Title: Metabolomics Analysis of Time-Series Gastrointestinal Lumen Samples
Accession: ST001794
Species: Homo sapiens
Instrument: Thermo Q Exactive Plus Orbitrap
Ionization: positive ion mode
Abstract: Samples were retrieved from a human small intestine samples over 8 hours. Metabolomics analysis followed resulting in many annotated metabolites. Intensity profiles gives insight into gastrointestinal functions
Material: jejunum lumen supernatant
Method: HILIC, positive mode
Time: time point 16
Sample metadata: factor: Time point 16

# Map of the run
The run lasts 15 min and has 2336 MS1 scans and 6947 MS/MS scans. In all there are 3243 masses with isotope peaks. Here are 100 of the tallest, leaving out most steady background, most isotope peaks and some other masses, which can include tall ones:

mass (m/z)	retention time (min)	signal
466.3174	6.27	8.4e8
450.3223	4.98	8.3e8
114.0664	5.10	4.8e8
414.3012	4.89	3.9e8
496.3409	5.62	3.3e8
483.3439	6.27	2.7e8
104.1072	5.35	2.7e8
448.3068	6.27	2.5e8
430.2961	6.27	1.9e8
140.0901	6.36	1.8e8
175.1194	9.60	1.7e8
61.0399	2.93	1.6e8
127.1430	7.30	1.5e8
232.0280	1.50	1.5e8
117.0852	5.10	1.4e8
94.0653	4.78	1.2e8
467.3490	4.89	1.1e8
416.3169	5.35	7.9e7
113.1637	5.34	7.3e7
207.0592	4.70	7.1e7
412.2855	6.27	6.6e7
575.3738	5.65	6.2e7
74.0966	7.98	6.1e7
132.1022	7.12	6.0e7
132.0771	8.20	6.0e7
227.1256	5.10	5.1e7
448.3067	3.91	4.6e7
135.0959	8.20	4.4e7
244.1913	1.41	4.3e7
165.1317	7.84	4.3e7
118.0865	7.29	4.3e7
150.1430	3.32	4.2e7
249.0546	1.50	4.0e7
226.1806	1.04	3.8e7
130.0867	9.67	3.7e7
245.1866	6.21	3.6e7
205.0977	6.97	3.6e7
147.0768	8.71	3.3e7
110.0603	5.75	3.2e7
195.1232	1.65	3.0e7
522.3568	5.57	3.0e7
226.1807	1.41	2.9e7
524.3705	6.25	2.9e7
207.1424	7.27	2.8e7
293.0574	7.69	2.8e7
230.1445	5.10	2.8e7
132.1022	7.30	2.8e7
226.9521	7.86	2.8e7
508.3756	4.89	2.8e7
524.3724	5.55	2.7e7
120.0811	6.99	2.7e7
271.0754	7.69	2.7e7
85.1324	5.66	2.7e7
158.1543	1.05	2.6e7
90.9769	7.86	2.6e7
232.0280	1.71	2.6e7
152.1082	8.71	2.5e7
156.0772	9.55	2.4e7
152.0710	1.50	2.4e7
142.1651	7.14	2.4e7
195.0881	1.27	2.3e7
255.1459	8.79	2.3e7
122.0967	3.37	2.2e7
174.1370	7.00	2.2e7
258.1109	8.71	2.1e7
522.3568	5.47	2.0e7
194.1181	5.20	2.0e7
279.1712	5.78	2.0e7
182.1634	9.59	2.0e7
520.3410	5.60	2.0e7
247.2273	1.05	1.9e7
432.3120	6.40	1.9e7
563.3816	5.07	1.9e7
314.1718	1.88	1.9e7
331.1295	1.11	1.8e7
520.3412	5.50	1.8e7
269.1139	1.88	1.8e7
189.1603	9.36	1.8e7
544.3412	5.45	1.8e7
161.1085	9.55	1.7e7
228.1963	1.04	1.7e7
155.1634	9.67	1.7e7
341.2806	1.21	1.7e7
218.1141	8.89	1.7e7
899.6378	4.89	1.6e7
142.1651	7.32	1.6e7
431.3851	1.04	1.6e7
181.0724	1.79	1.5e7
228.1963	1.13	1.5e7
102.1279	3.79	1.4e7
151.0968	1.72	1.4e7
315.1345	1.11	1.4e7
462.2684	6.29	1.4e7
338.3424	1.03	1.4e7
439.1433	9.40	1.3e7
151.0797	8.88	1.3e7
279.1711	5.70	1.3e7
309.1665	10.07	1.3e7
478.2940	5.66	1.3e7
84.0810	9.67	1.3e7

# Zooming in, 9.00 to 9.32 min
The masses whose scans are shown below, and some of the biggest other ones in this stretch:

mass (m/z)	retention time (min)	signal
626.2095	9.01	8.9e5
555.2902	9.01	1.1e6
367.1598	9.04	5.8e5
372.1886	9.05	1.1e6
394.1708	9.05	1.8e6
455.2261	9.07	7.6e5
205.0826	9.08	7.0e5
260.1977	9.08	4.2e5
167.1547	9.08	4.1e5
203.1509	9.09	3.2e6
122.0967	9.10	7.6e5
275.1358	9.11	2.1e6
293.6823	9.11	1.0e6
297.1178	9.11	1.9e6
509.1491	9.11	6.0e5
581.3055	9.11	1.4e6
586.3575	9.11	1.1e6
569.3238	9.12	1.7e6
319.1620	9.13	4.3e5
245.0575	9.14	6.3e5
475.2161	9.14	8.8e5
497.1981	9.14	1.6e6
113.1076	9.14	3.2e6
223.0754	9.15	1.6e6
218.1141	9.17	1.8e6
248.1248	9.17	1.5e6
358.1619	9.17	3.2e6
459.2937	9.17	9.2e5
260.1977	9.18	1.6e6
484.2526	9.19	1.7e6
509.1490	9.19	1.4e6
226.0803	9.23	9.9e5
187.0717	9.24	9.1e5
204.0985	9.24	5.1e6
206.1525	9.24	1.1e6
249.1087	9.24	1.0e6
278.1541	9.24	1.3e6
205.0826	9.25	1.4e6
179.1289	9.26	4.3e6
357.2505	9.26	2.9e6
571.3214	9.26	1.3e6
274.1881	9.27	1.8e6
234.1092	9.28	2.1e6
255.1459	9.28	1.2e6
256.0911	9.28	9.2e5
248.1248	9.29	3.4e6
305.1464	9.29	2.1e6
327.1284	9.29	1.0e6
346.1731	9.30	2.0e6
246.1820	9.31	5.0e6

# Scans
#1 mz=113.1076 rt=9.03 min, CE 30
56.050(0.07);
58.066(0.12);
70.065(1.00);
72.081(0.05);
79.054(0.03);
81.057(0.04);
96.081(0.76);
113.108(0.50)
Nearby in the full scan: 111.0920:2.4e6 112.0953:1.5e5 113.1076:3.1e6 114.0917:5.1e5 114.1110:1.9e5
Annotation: Assigned product ions: 96.081 C6H10N+, 70.065 C4H8N+, 58.066 C3H8N+. Composition C6H13N2+; not identified further.

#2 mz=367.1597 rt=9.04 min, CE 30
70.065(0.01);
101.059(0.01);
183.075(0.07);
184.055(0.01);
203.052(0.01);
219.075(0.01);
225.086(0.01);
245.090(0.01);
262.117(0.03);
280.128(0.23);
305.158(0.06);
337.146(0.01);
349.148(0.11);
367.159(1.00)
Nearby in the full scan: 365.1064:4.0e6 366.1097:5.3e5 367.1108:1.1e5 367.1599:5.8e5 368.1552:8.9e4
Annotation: Assigned product ions: 349.148 C14H22N4NaO5+, 280.128 C11H19N3NaO4+, 183.075 C6H12N2NaO3+. Ion C14H24N4NaO6+, likely [M+Na]+ of C14H24N4O6; structure open. Class: Polypeptides.
Chance of each structure for C14H24N4O6 [M+Na]+: CC(N)C(=O)NC(C)C(=O)N1CCCC1C(=O)NC(CO)C(=O)O (in silico): 0.12 | NC(=O)CCCC(N)C(=O)N1CCCC1C(=O)NC(CO)C(=O)O (in silico): 0.05 | none of these: 0.83

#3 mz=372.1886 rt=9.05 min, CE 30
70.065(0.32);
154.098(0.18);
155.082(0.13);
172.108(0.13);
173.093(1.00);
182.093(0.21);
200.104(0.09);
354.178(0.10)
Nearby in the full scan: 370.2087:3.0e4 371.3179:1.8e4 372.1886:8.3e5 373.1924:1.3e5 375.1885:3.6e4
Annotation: Fragments: 173.093 C7H13N2O3+, 70.065 C4H8N+. Ion C15H26N5O6+, likely [M+H]+ of C15H25N5O6; structure open.
Chance of each structure for C15H25N5O6 [M+H]+: CC(NC(=O)C(N)CCC(N)=O)C(=O)N1CCCC1C(=O)NCC(=O)O (in silico): 0.19 | none of these: 0.81

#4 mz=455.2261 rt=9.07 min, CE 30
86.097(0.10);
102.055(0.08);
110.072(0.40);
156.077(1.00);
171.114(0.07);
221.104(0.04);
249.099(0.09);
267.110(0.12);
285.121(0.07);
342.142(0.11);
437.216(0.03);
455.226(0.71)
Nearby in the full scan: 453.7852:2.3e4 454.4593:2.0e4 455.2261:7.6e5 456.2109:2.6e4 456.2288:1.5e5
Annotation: Ion C19H31N6O7+, likely [M+H]+ of C19H30N6O7; structure open.

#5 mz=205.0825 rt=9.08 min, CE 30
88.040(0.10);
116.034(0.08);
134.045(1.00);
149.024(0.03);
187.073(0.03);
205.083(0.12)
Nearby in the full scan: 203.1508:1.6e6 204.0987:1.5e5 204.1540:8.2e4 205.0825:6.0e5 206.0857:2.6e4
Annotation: Ion C7H13N2O5+, likely [M+H]+ of C7H12N2O5; structure open.
Chance of each structure for C7H12N2O5 [M+H]+: Ala-asp, CC(N)C(=O)NC(CC(=O)O)C(=O)O: 0.28 | none of these: 0.72

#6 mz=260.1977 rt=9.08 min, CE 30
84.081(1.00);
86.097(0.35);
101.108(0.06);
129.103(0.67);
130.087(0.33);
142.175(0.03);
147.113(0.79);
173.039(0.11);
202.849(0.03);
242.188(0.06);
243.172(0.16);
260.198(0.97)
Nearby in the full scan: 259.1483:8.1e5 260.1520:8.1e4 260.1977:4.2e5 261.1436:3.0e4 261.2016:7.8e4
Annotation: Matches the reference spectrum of H-Lys-Leu-OH. Formula C12H25N3O3, ion [M+H]+, structure CC(C)CC(NC(=O)C(N)CCCCN)C(=O)O. The isomer isoleucyl-lysine (CCC(C)C(N)C(=O)NC(CCCCN)C(=O)O) fits about as well.

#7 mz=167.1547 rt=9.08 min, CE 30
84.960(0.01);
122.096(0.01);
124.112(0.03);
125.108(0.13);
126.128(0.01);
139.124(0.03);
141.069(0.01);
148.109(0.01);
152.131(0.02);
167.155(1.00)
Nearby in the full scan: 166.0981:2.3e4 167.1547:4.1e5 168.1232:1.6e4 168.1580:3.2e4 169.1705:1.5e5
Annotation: Composition C10H19N2+; not identified further.

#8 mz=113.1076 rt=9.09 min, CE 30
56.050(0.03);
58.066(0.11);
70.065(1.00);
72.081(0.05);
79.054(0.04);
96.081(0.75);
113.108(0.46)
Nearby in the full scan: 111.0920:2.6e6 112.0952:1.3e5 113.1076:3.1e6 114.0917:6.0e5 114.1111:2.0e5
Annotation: Composition C6H13N2+; not identified further.

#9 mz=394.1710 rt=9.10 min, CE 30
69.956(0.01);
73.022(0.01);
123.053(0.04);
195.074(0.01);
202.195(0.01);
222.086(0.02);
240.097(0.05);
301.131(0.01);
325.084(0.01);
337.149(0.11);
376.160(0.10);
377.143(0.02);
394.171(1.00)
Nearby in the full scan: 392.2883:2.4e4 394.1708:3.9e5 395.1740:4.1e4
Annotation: Comes out with scan 3, and the two masses fit one molecule, C15H25N5O6, as [M+H]+ there and [M+Na]+ here. The ion is then C15H25N5NaO6+.
Chance of each structure for C15H25N5O6 [M+Na]+: CC(NC(=O)C(N)CCC(N)=O)C(=O)N1CCCC1C(=O)NCC(=O)O (in silico): 0.23 | none of these: 0.77

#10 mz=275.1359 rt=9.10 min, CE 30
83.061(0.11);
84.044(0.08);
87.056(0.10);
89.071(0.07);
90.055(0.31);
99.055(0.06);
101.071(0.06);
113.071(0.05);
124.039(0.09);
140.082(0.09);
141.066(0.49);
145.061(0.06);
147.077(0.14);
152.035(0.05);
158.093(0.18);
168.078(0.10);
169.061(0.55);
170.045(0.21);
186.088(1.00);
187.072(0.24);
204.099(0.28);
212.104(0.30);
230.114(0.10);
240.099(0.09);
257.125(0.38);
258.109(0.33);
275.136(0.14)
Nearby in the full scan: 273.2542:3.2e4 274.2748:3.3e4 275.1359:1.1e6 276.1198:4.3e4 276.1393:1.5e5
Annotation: Ion C10H19N4O5+, likely [M+H]+ of C10H18N4O5; structure open.
Chance of each structure for C10H18N4O5 [M+H]+: Gln-Gly-Ala, CC(NC(=O)CNC(=O)C(N)CCC(N)=O)C(=O)O: 0.12 | Ala-Asn-Ala, CC(N)C(=O)NC(CC(N)=O)C(=O)NC(C)C(=O)O: 0.05 | none of these: 0.83

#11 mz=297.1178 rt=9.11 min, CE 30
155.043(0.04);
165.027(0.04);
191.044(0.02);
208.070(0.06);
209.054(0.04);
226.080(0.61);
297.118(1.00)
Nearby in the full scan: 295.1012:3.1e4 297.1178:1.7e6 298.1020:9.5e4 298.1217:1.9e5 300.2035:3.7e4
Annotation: Elutes with scan 10, and together they fit one molecule, C10H18N4O5, as [M+H]+ there and [M+Na]+ here. So this ion is probably C10H18N4NaO5+.
Chance of each structure for C10H18N4O5 [M+Na]+: Ala-Asn-Ala, CC(N)C(=O)NC(CC(N)=O)C(=O)NC(C)C(=O)O: 0.22 | none of these: 0.78

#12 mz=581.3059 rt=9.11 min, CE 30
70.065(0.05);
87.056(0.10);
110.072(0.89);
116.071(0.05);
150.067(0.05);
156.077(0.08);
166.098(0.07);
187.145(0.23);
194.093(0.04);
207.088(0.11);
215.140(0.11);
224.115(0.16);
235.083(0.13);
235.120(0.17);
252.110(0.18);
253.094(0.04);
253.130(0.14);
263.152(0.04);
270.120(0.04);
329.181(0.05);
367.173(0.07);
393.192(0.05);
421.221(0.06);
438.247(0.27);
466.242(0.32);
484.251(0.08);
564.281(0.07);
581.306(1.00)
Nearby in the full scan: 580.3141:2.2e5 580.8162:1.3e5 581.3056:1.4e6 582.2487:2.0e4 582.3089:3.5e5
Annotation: Ion C25H41N8O8+, likely [M+H]+ of C25H40N8O8; structure open.
Chance of each structure for C25H40N8O8 [M+H]+: CC(C)CC(NC(=O)C(N)C(C)O)C(=O)NC(CC(N)=O)C(=O)NC(Cc1cnc[nH]1)C(=O)N1CCCC1C(=O)O (in silico): 0.06 | CCC(C)C(NC(=O)C(N)C(C)O)C(=O)NC(CC(N)=O)C(=O)NC(Cc1cnc[nH]1)C(=O)N1CCCC1C(=O)O (in silico): 0.04 | none of these: 0.90

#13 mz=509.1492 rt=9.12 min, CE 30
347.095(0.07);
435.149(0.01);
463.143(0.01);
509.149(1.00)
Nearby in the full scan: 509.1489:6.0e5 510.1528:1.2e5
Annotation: Assigned product ions: 463.143 C17H28NaO13+, 435.149 C16H28NaO12+, 347.095 C12H20NaO10+. Composition C18H30NaO15+; not identified further.

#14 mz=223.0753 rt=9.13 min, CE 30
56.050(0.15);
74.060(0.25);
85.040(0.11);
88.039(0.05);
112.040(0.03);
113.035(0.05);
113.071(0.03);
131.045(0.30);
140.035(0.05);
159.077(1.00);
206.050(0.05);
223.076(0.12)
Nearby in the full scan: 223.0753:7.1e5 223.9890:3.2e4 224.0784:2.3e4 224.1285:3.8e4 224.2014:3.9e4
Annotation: Ion C7H15N2O4S+, likely [M+H]+ of C7H14N2O4S; structure open.
Chance of each structure for C7H14N2O4S [M+H]+: 2-[[(2S)-2-amino-4-methylsulfinylbutanoyl]amino]acetic acid, CS(=O)CCC(N)C(=O)NCC(=O)O (in silico): 0.17 | none of these: 0.83

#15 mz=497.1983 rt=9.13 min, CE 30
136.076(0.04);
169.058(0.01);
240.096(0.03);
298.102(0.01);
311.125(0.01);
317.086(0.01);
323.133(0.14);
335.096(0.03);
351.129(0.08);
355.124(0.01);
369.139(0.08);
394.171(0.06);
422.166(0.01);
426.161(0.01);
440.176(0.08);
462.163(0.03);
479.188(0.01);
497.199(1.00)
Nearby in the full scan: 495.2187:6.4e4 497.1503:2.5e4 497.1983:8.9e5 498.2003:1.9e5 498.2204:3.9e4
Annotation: Ion C18H30N6NaO9+, likely [M+Na]+ of C18H30N6O9; structure open.

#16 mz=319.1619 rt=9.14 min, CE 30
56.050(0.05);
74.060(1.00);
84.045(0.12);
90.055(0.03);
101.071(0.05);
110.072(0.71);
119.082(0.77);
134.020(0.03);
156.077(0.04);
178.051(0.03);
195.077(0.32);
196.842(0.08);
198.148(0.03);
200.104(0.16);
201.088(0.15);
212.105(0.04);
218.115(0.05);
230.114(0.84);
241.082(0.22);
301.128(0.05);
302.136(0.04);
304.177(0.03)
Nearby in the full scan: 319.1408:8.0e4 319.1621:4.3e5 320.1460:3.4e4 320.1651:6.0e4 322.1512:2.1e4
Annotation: [M+H]+ of C12H22N4O6; a weak lead is Thr-Gln-Ala, CC(NC(=O)C(CCC(N)=O)NC(=O)C(N)C(C)O)C(=O)O or something close to it.

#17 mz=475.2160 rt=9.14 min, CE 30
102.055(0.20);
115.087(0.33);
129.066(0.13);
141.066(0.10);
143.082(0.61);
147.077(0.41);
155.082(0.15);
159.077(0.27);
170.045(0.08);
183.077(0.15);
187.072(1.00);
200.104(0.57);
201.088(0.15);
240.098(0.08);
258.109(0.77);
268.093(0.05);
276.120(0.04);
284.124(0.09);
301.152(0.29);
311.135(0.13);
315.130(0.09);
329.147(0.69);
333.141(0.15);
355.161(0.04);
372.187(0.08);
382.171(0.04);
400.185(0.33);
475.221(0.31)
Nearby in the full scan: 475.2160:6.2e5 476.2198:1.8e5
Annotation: Appears at about the same time as scan 15, and together they fit one molecule, C18H30N6O9, as [M+Na]+ there and [M+H]+ here. The ion is then C18H31N6O9+.

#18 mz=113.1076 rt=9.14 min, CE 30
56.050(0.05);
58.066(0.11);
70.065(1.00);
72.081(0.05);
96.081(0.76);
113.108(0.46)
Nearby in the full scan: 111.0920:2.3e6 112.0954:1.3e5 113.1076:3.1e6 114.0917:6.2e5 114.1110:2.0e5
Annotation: Assigned product ions: 96.081 C6H10N+, 70.065 C4H8N+, 58.066 C3H8N+. Composition C6H13N2+; not identified further.

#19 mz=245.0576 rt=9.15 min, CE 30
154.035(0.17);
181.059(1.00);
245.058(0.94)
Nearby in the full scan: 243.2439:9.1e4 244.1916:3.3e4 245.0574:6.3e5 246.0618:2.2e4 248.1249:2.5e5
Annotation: Elutes with scan 14, and together they fit one molecule, C7H14N2O4S, as [M+H]+ there and [M+Na]+ here. That would make the ion C7H14N2NaO4S+.

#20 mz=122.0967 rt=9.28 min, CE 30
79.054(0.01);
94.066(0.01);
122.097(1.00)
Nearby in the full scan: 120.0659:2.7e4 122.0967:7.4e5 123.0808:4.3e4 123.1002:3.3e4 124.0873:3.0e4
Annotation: Neutral losses: C2H4 to 94.066. Ion C8H12N+, likely [M+H]+ of C8H11N; structure open. A better scan would help confirm this.
Chance of each structure for C8H11N [M+H]+: 5-Ethyl-2-methylpyridine, CCc1ccc(C)nc1: 0.37 | 4-ethylaniline, CCc1ccc(N)cc1: 0.08 | CC=CC1=NCC=CC1 (in silico): 0.03 | none of these: 0.52

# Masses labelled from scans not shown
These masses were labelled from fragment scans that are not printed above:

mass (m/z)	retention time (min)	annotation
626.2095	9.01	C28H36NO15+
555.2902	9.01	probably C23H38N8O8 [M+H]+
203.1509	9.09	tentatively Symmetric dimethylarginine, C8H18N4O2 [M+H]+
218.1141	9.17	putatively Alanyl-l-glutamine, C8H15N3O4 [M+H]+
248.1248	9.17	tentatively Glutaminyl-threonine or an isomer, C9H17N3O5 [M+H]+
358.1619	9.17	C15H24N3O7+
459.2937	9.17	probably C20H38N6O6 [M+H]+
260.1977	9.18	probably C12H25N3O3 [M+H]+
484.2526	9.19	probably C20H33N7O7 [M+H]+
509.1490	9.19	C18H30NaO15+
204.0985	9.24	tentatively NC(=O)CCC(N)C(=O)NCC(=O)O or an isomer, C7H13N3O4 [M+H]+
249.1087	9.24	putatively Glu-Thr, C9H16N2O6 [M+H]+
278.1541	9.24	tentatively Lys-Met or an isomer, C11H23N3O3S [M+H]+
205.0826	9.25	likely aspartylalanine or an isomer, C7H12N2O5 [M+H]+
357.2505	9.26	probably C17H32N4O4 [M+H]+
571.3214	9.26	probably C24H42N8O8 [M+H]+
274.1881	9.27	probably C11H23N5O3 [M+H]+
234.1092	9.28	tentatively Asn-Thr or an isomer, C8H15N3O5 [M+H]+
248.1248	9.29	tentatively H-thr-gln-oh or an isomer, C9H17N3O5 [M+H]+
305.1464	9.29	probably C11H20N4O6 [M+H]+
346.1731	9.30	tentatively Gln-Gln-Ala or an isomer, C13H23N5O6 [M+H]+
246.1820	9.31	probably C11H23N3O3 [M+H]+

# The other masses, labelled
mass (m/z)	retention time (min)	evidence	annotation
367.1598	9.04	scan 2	probably C14H24N4O6 [M+Na]+
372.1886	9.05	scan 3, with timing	probably [M+H]+ of the molecule that gives 394.1708 (C15H25N5O6)
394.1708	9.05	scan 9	probably C15H25N5O6 [M+Na]+
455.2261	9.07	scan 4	probably C19H30N6O7 [M+H]+
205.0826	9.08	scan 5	probably C7H12N2O5 [M+H]+
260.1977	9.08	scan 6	putatively H-Lys-Leu-OH or an isomer, C12H25N3O3 [M+H]+
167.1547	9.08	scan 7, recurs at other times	C10H19N2+ (perhaps background, or a peak's tail)
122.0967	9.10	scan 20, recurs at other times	probably C8H11N [M+H]+ (perhaps background, or a peak's tail)
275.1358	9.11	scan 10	probably C10H18N4O5 [M+H]+
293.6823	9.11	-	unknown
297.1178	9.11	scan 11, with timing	probably [M+Na]+ of the molecule that gives 275.1358 (C10H18N4O5)
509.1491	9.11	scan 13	C18H30NaO15+
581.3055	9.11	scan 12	probably C25H40N8O8 [M+H]+
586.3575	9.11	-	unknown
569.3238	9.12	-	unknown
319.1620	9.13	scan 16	tentatively Thr-Gln-Ala or an isomer, C12H22N4O6 [M+H]+
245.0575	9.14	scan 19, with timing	probably [M+Na]+ of the molecule that gives 223.0754 (C7H14N2O4S)
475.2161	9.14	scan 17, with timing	probably [M+H]+ of the molecule that gives 497.1981 (C18H30N6O9)
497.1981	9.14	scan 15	probably C18H30N6O9 [M+Na]+
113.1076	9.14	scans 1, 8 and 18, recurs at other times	C6H13N2+ (perhaps background, or a peak's tail)
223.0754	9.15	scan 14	probably C7H14N2O4S [M+H]+
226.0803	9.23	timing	probably [M+Na]+ of the molecule that gives 204.0985 (tentatively NC(=O)CCC(N)C(=O)NCC(=O)O or an isomer)
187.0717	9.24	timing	probably [M+H-H2O]+ of the molecule that gives 205.0826 (likely aspartylalanine or an isomer)
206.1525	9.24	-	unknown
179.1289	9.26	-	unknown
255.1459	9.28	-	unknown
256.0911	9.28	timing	probably [M+Na]+ of the molecule that gives 234.1092 (tentatively Asn-Thr or an isomer)
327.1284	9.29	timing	probably [M+Na]+ of the molecule that gives 305.1464 (C11H20N4O6)

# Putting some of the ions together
- At 9.05 min, 2 masses probably come from one molecule, C15H25N5O6: 394.1708 [M+Na]+ and 372.1886 [M+H]+.
- At 9.11 min, 2 masses probably come from one molecule, C10H18N4O5: 275.1358 [M+H]+ and 297.1178 [M+Na]+.
- At 9.14 min, 2 masses probably come from one molecule, C18H30N6O9: 497.1981 [M+Na]+ and 475.2161 [M+H]+.
- At 9.15 min, 2 masses probably come from one molecule, C7H14N2O4S: 223.0754 [M+H]+ and 245.0575 [M+Na]+.
- At 9.24 min, 2 masses probably come from one molecule, tentatively NC(=O)CCC(N)C(=O)NCC(=O)O or an isomer (C7H13N3O4): 204.0985 [M+H]+ and 226.0803 [M+Na]+.
- At 9.25 min, 2 masses probably come from one molecule, likely aspartylalanine or an isomer (C7H12N2O5): 205.0826 [M+H]+ and 187.0717 [M+H-H2O]+.
- At 9.28 min, 2 masses probably come from one molecule, tentatively Asn-Thr or an isomer (C8H15N3O5): 234.1092 [M+H]+ and 256.0911 [M+Na]+.
- At 9.29 min, 2 masses probably come from one molecule, C11H20N4O6: 305.1464 [M+H]+ and 327.1284 [M+Na]+.